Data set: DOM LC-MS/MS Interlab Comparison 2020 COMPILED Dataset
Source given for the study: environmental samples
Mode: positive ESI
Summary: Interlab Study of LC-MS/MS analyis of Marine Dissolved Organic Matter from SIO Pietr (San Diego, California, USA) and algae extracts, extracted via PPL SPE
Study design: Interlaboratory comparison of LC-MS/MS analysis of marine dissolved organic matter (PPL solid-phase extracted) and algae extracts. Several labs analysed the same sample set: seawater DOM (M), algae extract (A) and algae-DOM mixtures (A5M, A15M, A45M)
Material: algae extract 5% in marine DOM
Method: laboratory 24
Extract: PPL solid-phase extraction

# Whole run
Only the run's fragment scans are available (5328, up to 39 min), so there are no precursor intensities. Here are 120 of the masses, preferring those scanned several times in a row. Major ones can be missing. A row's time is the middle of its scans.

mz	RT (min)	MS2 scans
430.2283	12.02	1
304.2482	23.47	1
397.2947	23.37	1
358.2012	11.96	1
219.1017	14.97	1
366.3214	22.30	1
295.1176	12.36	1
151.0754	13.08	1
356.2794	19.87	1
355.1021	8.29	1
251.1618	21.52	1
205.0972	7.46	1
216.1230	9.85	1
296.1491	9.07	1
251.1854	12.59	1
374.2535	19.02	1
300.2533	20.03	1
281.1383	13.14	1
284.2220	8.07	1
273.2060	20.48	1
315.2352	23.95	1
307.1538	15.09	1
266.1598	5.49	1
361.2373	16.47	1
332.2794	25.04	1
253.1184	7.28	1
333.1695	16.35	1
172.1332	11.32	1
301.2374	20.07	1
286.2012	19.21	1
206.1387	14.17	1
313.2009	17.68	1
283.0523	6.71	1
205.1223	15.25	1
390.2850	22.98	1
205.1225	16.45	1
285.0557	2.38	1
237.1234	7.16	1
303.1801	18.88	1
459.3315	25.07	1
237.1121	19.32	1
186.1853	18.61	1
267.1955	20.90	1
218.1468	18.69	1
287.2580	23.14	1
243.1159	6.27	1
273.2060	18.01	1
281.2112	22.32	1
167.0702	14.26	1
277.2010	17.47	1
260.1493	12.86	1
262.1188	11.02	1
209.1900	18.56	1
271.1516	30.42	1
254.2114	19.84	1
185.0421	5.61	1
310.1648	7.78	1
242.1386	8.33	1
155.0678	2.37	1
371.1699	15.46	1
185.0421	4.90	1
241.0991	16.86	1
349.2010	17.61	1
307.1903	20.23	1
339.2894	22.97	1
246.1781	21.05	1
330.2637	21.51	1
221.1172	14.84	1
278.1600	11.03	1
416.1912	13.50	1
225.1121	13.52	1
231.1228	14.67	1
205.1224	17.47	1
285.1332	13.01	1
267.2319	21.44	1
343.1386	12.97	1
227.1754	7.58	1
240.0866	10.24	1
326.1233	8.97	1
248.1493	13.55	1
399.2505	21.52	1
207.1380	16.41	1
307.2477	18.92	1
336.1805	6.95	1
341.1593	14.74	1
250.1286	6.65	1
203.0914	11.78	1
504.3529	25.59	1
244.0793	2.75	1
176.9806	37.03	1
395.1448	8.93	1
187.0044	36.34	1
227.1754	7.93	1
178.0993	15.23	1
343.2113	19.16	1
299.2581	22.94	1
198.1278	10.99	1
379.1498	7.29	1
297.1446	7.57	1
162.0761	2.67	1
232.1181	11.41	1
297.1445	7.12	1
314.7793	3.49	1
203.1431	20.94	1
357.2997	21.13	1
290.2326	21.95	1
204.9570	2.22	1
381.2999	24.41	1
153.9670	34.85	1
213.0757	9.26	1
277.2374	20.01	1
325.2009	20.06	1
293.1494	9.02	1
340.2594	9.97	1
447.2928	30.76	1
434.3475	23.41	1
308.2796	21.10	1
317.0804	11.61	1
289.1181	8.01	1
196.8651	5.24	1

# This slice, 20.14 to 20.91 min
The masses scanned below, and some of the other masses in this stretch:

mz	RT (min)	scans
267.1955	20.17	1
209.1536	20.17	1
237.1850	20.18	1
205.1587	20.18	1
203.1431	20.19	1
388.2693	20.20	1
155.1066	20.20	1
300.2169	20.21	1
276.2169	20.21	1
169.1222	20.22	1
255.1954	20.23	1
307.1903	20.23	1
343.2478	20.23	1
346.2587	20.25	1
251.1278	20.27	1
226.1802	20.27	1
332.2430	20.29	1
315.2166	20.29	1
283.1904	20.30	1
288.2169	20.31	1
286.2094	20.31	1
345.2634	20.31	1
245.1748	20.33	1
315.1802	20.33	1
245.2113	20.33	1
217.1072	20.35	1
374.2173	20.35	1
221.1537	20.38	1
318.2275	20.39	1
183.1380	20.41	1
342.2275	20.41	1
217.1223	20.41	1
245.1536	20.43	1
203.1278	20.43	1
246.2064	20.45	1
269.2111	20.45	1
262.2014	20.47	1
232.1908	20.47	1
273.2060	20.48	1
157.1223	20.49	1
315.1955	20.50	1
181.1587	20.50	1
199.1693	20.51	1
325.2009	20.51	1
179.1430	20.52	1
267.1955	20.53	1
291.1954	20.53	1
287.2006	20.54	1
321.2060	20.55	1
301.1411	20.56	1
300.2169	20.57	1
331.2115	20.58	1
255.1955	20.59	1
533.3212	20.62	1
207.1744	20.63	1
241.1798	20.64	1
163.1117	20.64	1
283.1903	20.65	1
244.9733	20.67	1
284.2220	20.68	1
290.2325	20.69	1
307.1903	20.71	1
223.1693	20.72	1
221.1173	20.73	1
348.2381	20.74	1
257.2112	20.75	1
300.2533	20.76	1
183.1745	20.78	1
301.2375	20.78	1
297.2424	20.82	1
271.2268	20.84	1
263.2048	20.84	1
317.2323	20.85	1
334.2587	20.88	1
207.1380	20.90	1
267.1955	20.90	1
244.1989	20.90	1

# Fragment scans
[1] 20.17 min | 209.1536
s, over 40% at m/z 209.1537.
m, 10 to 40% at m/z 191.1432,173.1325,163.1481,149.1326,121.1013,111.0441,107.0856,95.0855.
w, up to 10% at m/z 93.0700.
The ion is C13H21O2+.
Peak formulas, by exact mass: 93.0700: C7H9+ loss of C6H12O2; 95.0855: C7H11+ loss of C6H10O2; 107.0856: C8H11+ loss of C5H10O2; 111.0441: C6H7O2+ loss of C7H14; 121.1013: C9H13+ loss of C4H8O2; 149.1326: C11H17+ loss of C2H4O2; 163.1481: C12H19+ loss of CH2O2; 173.1325: C13H17+ loss of 2 H2O; 191.1432: C13H19O+ loss of H2O; 209.1537: C13H21O2+ precursor

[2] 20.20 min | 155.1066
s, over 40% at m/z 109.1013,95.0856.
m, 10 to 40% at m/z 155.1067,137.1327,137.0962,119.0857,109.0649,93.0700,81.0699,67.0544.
Likely formula C9H14O2 ([M+H]+, ion C9H15O2+).
Peak formulas, by exact mass: 67.0544: C5H7+ loss of C4H8O2; 81.0699: C6H9+ loss of C3H6O2; 93.0700: C7H9+ loss of C2H6O2; 95.0856: C7H11+ loss of C2H4O2; 109.0649: C7H9O+ loss of C2H6O; 109.1013: C8H13+ loss of CH2O2; 119.0857: C9H11+ loss of 2 H2O; 137.0962: C9H13O+ loss of H2O; 155.1067: C9H15O2+ precursor
Possible structures for C9H14O2 [M+H]+ (probability): 5-pent-1-enyloxolan-2-one, CCCC=CC1CCC(=O)O1 (18%); none of these (82%)

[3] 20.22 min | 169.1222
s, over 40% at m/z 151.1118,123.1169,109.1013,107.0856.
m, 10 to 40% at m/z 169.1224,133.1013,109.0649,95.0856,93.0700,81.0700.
The ion is C10H17O2+.
Peak formulas, by exact mass: 81.0700: C6H9+ loss of C4H8O2; 93.0700: C7H9+ loss of C3H8O2; 95.0856: C7H11+ loss of C3H6O2; 107.0856: C8H11+ loss of C2H6O2; 109.0649: C7H9O+ loss of C3H8O; 109.1013: C8H13+ loss of C2H4O2; 123.1169: C9H15+ loss of CH2O2; 133.1013: C10H13+ loss of 2 H2O; 151.1118: C10H15O+ loss of H2O; 169.1224: C10H17O2+ precursor

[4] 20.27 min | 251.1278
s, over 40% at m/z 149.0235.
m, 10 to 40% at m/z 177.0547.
Likely formula C14H18O4 ([M+H]+, ion C14H19O4+). Likely class: Benzene and substituted derivatives.
Peak formulas, by exact mass: 149.0235: C8H5O3+ loss of C6H14O; 177.0547: C10H9O3+ loss of C4H10O
Possible structures for C14H18O4 [M+H]+ (probability): 2-O-butyl 1-O-ethyl benzene-1,2-dicarboxylate, CCCCOC(=O)c1ccccc1C(=O)OCC (15%); none of these (85%)

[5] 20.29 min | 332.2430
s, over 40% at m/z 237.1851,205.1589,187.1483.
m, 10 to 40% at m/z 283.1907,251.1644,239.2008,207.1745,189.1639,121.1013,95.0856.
The ion is C17H34NO5+.
Peak formulas, by exact mass: 95.0856: C7H11+; 121.1013: C9H13+; 187.1483: C14H19+; 189.1639: C14H21+; 205.1589: C14H21O+; 207.1745: C14H23O+; 237.1851: C15H25O2+; 239.2008: C15H27O2+ loss of C2H7NO3; 251.1644: C15H23O3+; 283.1907: C16H27O4+

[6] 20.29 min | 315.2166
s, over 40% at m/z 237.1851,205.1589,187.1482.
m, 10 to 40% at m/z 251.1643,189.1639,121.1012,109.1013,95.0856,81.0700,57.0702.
Likely formula C17H30O5 ([M+H]+, ion C17H31O5+).
Peak formulas, by exact mass: 57.0702: C4H9+; 81.0700: C6H9+; 95.0856: C7H11+; 109.1013: C8H13+; 121.1012: C9H13+ loss of C8H18O5; 187.1482: C14H19+; 189.1639: C14H21+; 205.1589: C14H21O+; 237.1851: C15H25O2+ loss of C2H6O3; 251.1643: C15H23O3+

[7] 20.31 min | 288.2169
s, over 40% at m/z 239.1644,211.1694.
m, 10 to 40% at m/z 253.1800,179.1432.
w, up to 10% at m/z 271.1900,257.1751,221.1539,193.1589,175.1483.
The ion is C15H30NO4+.
Peak formulas, by exact mass: 175.1483: C13H19+; 179.1432: C12H19O+; 193.1589: C13H21O+; 211.1694: C13H23O2+ loss of C2H7NO2; 221.1539: C14H21O2+; 239.1644: C14H23O3+; 253.1800: C15H25O3+ loss of H2O + NH3; 257.1751: C14H25O4+ loss of CH5N; 271.1900: C15H27O4+ loss of NH3

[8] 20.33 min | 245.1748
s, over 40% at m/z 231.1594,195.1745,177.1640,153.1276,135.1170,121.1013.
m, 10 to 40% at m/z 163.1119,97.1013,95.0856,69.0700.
Likely formula C13H24O4 ([M+H]+, ion C13H25O4+). Likely class: Fatty Acyls.
Peak formulas, by exact mass: 69.0700: C5H9+ loss of C8H16O4; 95.0856: C7H11+ loss of C6H14O4; 97.1013: C7H13+ loss of C6H12O4; 121.1013: C9H13+; 135.1170: C10H15+; 153.1276: C10H17O+ loss of C3H8O3; 163.1119: C11H15O+; 231.1594: C12H23O4+ loss of CH2
Possible structures for C13H24O4 [M+H]+ (probability): Dimethyl undecanedioate, COC(=O)CCCCCCCCCC(=O)OC (14%); 12-methoxy-12-oxododecanoic acid, COC(=O)CCCCCCCCCCC(=O)O (4%); none of these (82%)

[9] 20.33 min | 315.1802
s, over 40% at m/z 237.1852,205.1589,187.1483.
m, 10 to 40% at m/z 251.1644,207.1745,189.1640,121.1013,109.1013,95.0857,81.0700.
The ion is C16H27O6+.
Peak formulas, by exact mass: 81.0700: C6H9+; 95.0857: C7H11+; 109.1013: C8H13+; 121.1013: C9H13+ loss of C7H14O6; 187.1483: C14H19+; 189.1640: C14H21+ loss of C2H6O6; 205.1589: C14H21O+ loss of C2H6O5; 207.1745: C14H23O+ loss of C2H4O5; 237.1852: C15H25O2+ loss of CH2O4; 251.1644: C15H23O3+ loss of CH2O2 + H2O

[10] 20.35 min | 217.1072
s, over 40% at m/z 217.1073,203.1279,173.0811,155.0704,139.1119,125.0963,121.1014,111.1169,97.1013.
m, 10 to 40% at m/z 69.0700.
The ion is C10H17O5+.
Peak formulas, by exact mass: 69.0700: C5H9+ loss of C5H8O5; 97.1013: C7H13+ loss of C3H4O5; 111.1169: C8H15+ loss of C2H2O5; 121.1014: C9H13+ loss of CH4O5; 125.0963: C8H13O+ loss of C2H4O4; 139.1119: C9H15O+ loss of CH2O4; 155.0704: C8H11O3+ loss of C2H6O2; 173.0811: C8H13O4+ loss of C2H4O; 217.1073: C10H17O5+ precursor

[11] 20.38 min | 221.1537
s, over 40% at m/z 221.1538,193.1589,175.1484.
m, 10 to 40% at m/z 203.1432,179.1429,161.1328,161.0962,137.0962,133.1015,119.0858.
The ion is C14H21O2+.
Peak formulas, by exact mass: 119.0858: C9H11+ loss of C5H10O2; 133.1015: C10H13+ loss of C4H8O2; 137.0962: C9H13O+ loss of C5H8O; 161.0962: C11H13O+ loss of C3H8O; 161.1328: C12H17+ loss of C2H4O2; 175.1484: C13H19+ loss of CH2O2; 179.1429: C12H19O+ loss of C2H2O; 193.1589: C13H21O+ loss of CO; 203.1432: C14H19O+ loss of H2O; 221.1538: C14H21O2+ precursor

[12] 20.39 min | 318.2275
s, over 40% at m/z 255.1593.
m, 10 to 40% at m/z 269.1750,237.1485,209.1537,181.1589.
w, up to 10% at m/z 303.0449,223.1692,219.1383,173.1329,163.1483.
Likely formula C16H28O5 ([M+NH4]+, ion C16H32NO5+).
Peak formulas, by exact mass: 163.1483: C12H19+; 173.1329: C13H17+; 181.1589: C12H21O+ loss of C4H11NO4; 209.1537: C13H21O2+; 219.1383: C14H19O2+; 223.1692: C14H23O2+; 237.1485: C14H21O3+; 255.1593: C14H23O4+; 269.1750: C15H25O4+

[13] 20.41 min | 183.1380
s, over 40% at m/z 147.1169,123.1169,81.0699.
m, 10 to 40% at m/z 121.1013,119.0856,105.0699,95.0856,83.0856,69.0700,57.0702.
The ion is C11H19O2+.
Peak formulas, by exact mass: 57.0702: C4H9+ loss of C7H10O2; 69.0700: C5H9+ loss of C6H10O2; 81.0699: C6H9+ loss of C5H10O2; 83.0856: C6H11+ loss of C5H8O2; 95.0856: C7H11+ loss of C4H8O2; 105.0699: C8H9+; 119.0856: C9H11+; 121.1013: C9H13+ loss of C2H6O2; 123.1169: C9H15+ loss of C2H4O2; 147.1169: C11H15+ loss of 2 H2O

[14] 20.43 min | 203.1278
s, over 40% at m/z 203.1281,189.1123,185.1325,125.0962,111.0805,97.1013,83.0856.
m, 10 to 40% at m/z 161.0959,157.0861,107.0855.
[M+H]+ of C10H18O4; probably Sebacic acid, O=C(O)CCCCCCCCC(=O)O or a near isomer.
Peak formulas, by exact mass: 83.0856: C6H11+ loss of C4H8O4; 97.1013: C7H13+ loss of C3H6O4; 107.0855: C8H11+; 111.0805: C7H11O+ loss of C3H8O3; 125.0962: C8H13O+ loss of C2H6O3; 157.0861: C8H13O3+ loss of C2H6O; 189.1123: C9H17O4+ loss of CH2; 203.1281: C10H19O4+ precursor
Possible structures for C10H18O4 [M+H]+ (probability): Sebacic acid, O=C(O)CCCCCCCCC(=O)O (18%); COC(=O)CCCCCCCC(=O)O (5%); none of these (77%)

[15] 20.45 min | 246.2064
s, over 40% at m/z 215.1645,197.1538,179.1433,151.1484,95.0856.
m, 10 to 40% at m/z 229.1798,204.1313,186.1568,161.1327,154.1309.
Likely formula C13H24O3 ([M+NH4]+, ion C13H28NO3+).
Peak formulas, by exact mass: 95.0856: C7H11+; 151.1484: C11H19+; 161.1327: C12H17+; 179.1433: C12H19O+; 197.1538: C12H21O2+; 215.1645: C12H23O3+ loss of CH5N; 229.1798: C13H25O3+ loss of NH3

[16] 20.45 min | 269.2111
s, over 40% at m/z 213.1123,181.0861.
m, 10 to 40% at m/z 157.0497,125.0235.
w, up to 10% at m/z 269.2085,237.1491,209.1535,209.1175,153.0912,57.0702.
The ion is C16H29O3+. This scan alone may not settle the call. Much of the strong signal is not assigned to this ion.

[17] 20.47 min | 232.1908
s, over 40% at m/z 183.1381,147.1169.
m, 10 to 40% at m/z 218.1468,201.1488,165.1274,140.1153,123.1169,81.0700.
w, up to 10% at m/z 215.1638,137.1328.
The ion is C12H26NO3+. Likely class: Fatty Acyls.
Peak formulas, by exact mass: 81.0700: C6H9+; 123.1169: C9H15+; 137.1328: C10H17+; 147.1169: C11H15+; 165.1274: C11H17O+; 183.1381: C11H19O2+; 201.1488: C11H21O3+ loss of CH5N; 215.1638: C12H23O3+ loss of NH3

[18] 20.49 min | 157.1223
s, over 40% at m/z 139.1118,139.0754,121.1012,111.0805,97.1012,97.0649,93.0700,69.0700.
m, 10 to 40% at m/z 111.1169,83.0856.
Likely formula C9H16O2 ([M+H]+, ion C9H17O2+). Likely class: Lactones.
Peak formulas, by exact mass: 69.0700: C5H9+ loss of C4H8O2; 83.0856: C6H11+ loss of C3H6O2; 93.0700: C7H9+; 97.0649: C6H9O+ loss of C3H8O; 97.1012: C7H13+ loss of C2H4O2; 111.0805: C7H11O+ loss of C2H6O; 111.1169: C8H15+ loss of CH2O2; 121.1012: C9H13+ loss of 2 H2O; 139.1118: C9H15O+ loss of H2O
Possible structures for C9H16O2 [M+H]+ (probability): Hept-trans-2-en-1-yl acetate, CCCCC=CCOC(C)=O (3%); hex-2-en-1-yl propanoate, CCCC=CCOC(=O)CC (3%); Delta-nonalactone, CCCCC1CCCC(=O)O1 (3%); Allyl hexanoate, C=CCOC(=O)CCCCC (3%); none of these (88%)

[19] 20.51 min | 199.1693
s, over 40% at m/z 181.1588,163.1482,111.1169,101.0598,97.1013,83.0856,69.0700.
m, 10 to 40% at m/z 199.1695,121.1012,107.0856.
[M+H]+ of C12H22O2; best candidate, uncertain: 5-Dodecanolide, CCCCCCCC1CCCC(=O)O1. Likely class: Lactones.
Peak formulas, by exact mass: 69.0700: C5H9+ loss of C7H14O2; 83.0856: C6H11+ loss of C6H12O2; 97.1013: C7H13+ loss of C5H10O2; 101.0598: C5H9O2+ loss of C7H14; 107.0856: C8H11+; 111.1169: C8H15+ loss of C4H8O2; 121.1012: C9H13+; 163.1482: C12H19+ loss of 2 H2O; 181.1588: C12H21O+ loss of H2O; 199.1695: C12H23O2+ precursor
Possible structures for C12H22O2 [M+H]+ (probability): 5-Dodecanolide, CCCCCCCC1CCCC(=O)O1 (67%); gamma-Dodecalactone, CCCCCCCCC1CCC(=O)O1 (5%); 7-Hexyloxepan-2-one, CCCCCCC1CCCCC(=O)O1 (5%); none of these (23%)

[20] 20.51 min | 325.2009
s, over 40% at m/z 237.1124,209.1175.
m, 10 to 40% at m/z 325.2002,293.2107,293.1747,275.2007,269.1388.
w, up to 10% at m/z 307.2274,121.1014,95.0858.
Tentative composition C18H29O5+.
Peak formulas, by exact mass: 95.0858: C7H11+; 121.1014: C9H13+; 209.1175: C12H17O3+ loss of C6H12O2; 237.1124: C13H17O4+ loss of C5H12O; 269.1388: C14H21O5+ loss of C4H8; 293.1747: C17H25O4+ loss of CH4O; 325.2002: C18H29O5+ precursor

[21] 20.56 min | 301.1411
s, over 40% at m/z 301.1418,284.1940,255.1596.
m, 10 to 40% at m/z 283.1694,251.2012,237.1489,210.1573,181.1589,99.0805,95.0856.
The ion is C16H22NaO4+. This scan alone may not settle the call.

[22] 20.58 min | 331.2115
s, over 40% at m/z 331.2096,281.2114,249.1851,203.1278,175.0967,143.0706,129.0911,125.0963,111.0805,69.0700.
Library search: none. Tentative formulas, best first: C17H31O6+, score 0.85. The first would be C17H30O6 as [M+H]+. Under C17H31O6+: fragment formulas: 249.1851 C16H25O2+, 203.1278 C10H19O4+, 175.0967 C8H15O4+, 143.0706 C7H11O3+, 129.0911 C7H13O2+, 125.0963 C8H13O+, 111.0805 C7H11O+, 69.0700 C5H9+.

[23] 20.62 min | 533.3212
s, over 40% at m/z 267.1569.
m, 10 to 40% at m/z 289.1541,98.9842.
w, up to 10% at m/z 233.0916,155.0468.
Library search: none. Tentative formulas, best first: C25H51NaO8P+, score 0.67. The first would be C25H51O8P as [M+Na]+. Under C25H51NaO8P+: peaks explained: 289.1541 C12H27NaO4P+, 267.1569 C13H24NaO4+, 233.0916 C8H19NaO4P+.

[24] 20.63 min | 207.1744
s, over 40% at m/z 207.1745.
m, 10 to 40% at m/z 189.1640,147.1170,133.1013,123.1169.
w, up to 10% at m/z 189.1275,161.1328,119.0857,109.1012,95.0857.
The ion is C14H23O+.
Peak formulas, by exact mass: 95.0857: C7H11+ loss of C7H12O; 109.1012: C8H13+ loss of C6H10O; 119.0857: C9H11+ loss of C5H12O; 123.1169: C9H15+ loss of C5H8O; 133.1013: C10H13+ loss of C4H10O; 147.1170: C11H15+ loss of C3H8O; 161.1328: C12H17+ loss of C2H6O; 189.1640: C14H21+ loss of H2O; 207.1745: C14H23O+ precursor

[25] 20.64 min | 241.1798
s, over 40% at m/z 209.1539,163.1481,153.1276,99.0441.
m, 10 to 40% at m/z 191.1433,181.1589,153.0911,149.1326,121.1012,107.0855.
The ion is C14H25O3+.
Peak formulas, by exact mass: 99.0441: C5H7O2+ loss of C9H18O; 107.0855: C8H11+ loss of C6H14O3; 121.1012: C9H13+ loss of C5H12O3; 149.1326: C11H17+ loss of C3H8O3; 153.0911: C9H13O2+ loss of C5H12O; 153.1276: C10H17O+ loss of C4H8O2; 163.1481: C12H19+ loss of C2H6O3; 181.1589: C12H21O+ loss of C2H4O2; 191.1433: C13H19O+; 209.1539: C13H21O2+ loss of CH4O

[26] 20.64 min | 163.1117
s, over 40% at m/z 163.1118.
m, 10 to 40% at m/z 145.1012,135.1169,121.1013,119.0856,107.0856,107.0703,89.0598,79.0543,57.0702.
The ion is C11H15O+.
Peak formulas, by exact mass: 57.0702: C4H9+ loss of C7H6O; 79.0543: C6H7+ loss of C5H8O; 107.0856: C8H11+ loss of C3H4O; 119.0856: C9H11+ loss of C2H4O; 121.1013: C9H13+ loss of C2H2O; 135.1169: C10H15+ loss of CO; 145.1012: C11H13+ loss of H2O; 163.1118: C11H15O+ precursor

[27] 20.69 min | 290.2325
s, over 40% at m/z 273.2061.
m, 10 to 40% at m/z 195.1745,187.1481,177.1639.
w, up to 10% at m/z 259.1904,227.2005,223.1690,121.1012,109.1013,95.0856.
Tentatively 14-methoxy-14-oxotetradecanoic acid, COC(=O)CCCCCCCCCCCCC(=O)O or a related isomer (C15H28O4, [M+NH4]+). Likely class: Fatty Acyls.
Peak formulas, by exact mass: 95.0856: C7H11+; 109.1013: C8H13+; 121.1012: C9H13+; 177.1639: C13H21+; 187.1481: C14H19+; 195.1745: C13H23O+; 223.1690: C14H23O2+; 227.2005: C14H27O2+ loss of CH5NO2; 259.1904: C14H27O4+ loss of CH5N; 273.2061: C15H29O4+ loss of NH3
Possible structures for C15H28O4 [M+NH4]+ (probability): 14-methoxy-14-oxotetradecanoic acid, COC(=O)CCCCCCCCCCCCC(=O)O (27%); Pentadecanedioic acid, O=C(O)CCCCCCCCCCCCCC(=O)O (5%); none of these (68%)

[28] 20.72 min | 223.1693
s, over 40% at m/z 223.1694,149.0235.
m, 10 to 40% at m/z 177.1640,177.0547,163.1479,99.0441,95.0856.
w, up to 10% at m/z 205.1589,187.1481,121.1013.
The ion is C14H23O2+. Much of the strong signal is not assigned to this ion.

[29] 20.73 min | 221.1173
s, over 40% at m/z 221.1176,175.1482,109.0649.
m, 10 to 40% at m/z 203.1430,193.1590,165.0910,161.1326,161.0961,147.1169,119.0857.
The ion is C13H17O3+.
Peak formulas, by exact mass: 109.0649: C7H9O+ loss of C6H8O2; 119.0857: C9H11+ loss of C4H6O3; 147.1169: C11H15+ loss of C2H2O3; 161.0961: C11H13O+ loss of C2H4O2; 165.0910: C10H13O2+ loss of C3H4O; 221.1176: C13H17O3+ precursor

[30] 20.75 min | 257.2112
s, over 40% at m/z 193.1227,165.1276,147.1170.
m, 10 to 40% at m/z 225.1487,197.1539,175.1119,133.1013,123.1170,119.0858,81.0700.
Likely formula C15H28O3 ([M+H]+, ion C15H29O3+). Much of the strong signal is not assigned to this ion.

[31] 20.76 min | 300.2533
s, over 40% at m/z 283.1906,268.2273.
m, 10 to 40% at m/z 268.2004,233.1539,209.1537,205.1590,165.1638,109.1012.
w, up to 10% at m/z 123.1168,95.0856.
Tentative composition C17H34NO3+. Much of the strong signal is not assigned to this ion.

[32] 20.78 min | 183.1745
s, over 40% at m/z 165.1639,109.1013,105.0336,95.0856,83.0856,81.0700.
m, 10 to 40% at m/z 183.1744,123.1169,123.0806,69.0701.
The ion is C12H23O+.
Peak formulas, by exact mass: 69.0701: C5H9+ loss of C7H14O; 81.0700: C6H9+ loss of C6H14O; 83.0856: C6H11+ loss of C6H12O; 95.0856: C7H11+ loss of C5H12O; 109.1013: C8H13+ loss of C4H10O; 123.1169: C9H15+ loss of C3H8O; 165.1639: C12H21+ loss of H2O; 183.1744: C12H23O+ precursor

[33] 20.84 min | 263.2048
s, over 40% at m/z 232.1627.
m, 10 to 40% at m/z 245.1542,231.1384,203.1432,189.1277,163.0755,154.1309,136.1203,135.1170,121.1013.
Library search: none. No formula scored well. Mass differences fit CH5N to 232.1627.

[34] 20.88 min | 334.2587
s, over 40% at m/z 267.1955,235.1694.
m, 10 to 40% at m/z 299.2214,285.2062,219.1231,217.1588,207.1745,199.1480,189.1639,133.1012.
Likely formula C17H32O5 ([M+NH4]+, ion C17H36NO5+).
Peak formulas, by exact mass: 133.1012: C10H13+; 189.1639: C14H21+; 207.1745: C14H23O+; 217.1588: C15H21O+; 219.1231: C10H19O5+ loss of C7H17N; 235.1694: C15H23O2+; 267.1955: C16H27O3+; 285.2062: C16H29O4+; 299.2214: C17H31O4+ loss of H2O + NH3

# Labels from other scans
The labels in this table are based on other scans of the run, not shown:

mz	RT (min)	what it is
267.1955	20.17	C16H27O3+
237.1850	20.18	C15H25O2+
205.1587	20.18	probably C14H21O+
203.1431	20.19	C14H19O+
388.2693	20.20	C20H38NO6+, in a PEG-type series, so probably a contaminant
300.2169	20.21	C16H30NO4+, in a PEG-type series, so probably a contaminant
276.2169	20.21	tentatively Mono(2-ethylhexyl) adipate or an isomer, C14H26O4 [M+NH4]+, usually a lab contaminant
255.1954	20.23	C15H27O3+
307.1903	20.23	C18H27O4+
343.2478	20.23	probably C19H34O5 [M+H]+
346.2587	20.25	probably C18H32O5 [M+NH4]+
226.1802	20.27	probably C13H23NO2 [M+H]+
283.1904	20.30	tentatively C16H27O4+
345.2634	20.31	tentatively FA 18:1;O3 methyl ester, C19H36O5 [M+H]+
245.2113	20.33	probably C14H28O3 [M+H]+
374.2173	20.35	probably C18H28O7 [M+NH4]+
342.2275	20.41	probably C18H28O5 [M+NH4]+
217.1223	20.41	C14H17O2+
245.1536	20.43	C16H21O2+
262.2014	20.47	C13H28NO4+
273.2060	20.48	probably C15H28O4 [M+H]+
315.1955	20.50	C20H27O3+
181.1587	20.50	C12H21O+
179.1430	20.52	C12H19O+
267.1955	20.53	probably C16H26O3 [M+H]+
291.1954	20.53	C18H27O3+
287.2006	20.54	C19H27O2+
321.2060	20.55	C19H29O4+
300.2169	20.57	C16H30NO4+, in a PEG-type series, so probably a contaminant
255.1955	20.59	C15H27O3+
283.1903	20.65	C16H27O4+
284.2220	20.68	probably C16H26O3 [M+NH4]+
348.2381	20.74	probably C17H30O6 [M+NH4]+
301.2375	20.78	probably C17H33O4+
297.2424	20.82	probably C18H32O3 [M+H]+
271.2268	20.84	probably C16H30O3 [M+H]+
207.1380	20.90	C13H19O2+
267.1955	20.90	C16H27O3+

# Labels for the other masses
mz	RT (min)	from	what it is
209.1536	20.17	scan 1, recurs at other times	C13H21O2+ (perhaps background, or a peak's tail)
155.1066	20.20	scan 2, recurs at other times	probably C9H14O2 [M+H]+ (perhaps background, or a peak's tail)
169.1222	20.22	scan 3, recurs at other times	C10H17O2+ (perhaps background, or a peak's tail)
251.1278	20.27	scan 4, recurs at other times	probably C14H18O4 [M+H]+ (perhaps background, or a peak's tail)
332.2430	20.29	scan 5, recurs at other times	C17H34NO5+ (perhaps background, or a peak's tail)
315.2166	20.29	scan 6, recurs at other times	probably C17H30O5 [M+H]+ (perhaps background, or a peak's tail)
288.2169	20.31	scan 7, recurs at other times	C15H30NO4+ (perhaps background, or a peak's tail)
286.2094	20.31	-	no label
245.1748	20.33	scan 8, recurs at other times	probably C13H24O4 [M+H]+ (perhaps background, or a peak's tail)
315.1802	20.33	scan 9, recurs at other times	C16H27O6+ (perhaps background, or a peak's tail)
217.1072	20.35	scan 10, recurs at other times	C10H17O5+ (perhaps background, or a peak's tail)
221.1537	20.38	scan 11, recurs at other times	C14H21O2+ (perhaps background, or a peak's tail)
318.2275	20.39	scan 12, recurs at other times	probably C16H28O5 [M+NH4]+ (perhaps background, or a peak's tail)
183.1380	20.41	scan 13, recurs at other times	C11H19O2+ (perhaps background, or a peak's tail)
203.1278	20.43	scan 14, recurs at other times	likely Sebacic acid or an isomer, C10H18O4 [M+H]+ (perhaps background, or a peak's tail)
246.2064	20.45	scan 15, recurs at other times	probably C13H24O3 [M+NH4]+ (perhaps background, or a peak's tail)
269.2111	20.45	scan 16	probably C16H29O3+ (the spectrum may be mixed)
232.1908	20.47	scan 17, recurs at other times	C12H26NO3+ (perhaps background, or a peak's tail)
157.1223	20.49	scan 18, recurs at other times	probably C9H16O2 [M+H]+ (perhaps background, or a peak's tail)
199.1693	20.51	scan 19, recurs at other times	tentatively 5-Dodecanolide, C12H22O2 [M+H]+ (perhaps background, or a peak's tail)
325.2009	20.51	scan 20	tentatively C18H29O5+
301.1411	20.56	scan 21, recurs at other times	probably C16H22NaO4+ (perhaps background, or a peak's tail)
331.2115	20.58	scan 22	no label
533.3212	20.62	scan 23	no label
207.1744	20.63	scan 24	C14H23O+
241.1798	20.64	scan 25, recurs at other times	C14H25O3+ (perhaps background, or a peak's tail)
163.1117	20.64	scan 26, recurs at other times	C11H15O+ (perhaps background, or a peak's tail)
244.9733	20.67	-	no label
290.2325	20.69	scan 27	tentatively 14-methoxy-14-oxotetradecanoic acid or an isomer, C15H28O4 [M+NH4]+
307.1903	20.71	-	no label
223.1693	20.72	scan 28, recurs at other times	probably C14H23O2+ (the spectrum may be mixed) (perhaps background, or a peak's tail)
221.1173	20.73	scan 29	C13H17O3+
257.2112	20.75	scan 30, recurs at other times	probably C15H28O3 [M+H]+ (the spectrum may be mixed) (perhaps background, or a peak's tail)
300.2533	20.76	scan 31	tentatively C17H34NO3+ (the spectrum may be mixed)
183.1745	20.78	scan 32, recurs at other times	C12H23O+ (perhaps background, or a peak's tail)
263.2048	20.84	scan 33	no label
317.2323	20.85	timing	probably [M+H]+ of the molecule that gives 334.2587 (C17H32O5)
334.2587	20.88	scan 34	probably C17H32O5 [M+NH4]+
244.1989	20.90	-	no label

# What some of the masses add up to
- At 20.88 min, 2 masses probably come from one molecule, C17H32O5: 334.2587 [M+NH4]+ and 317.2323 [M+H]+.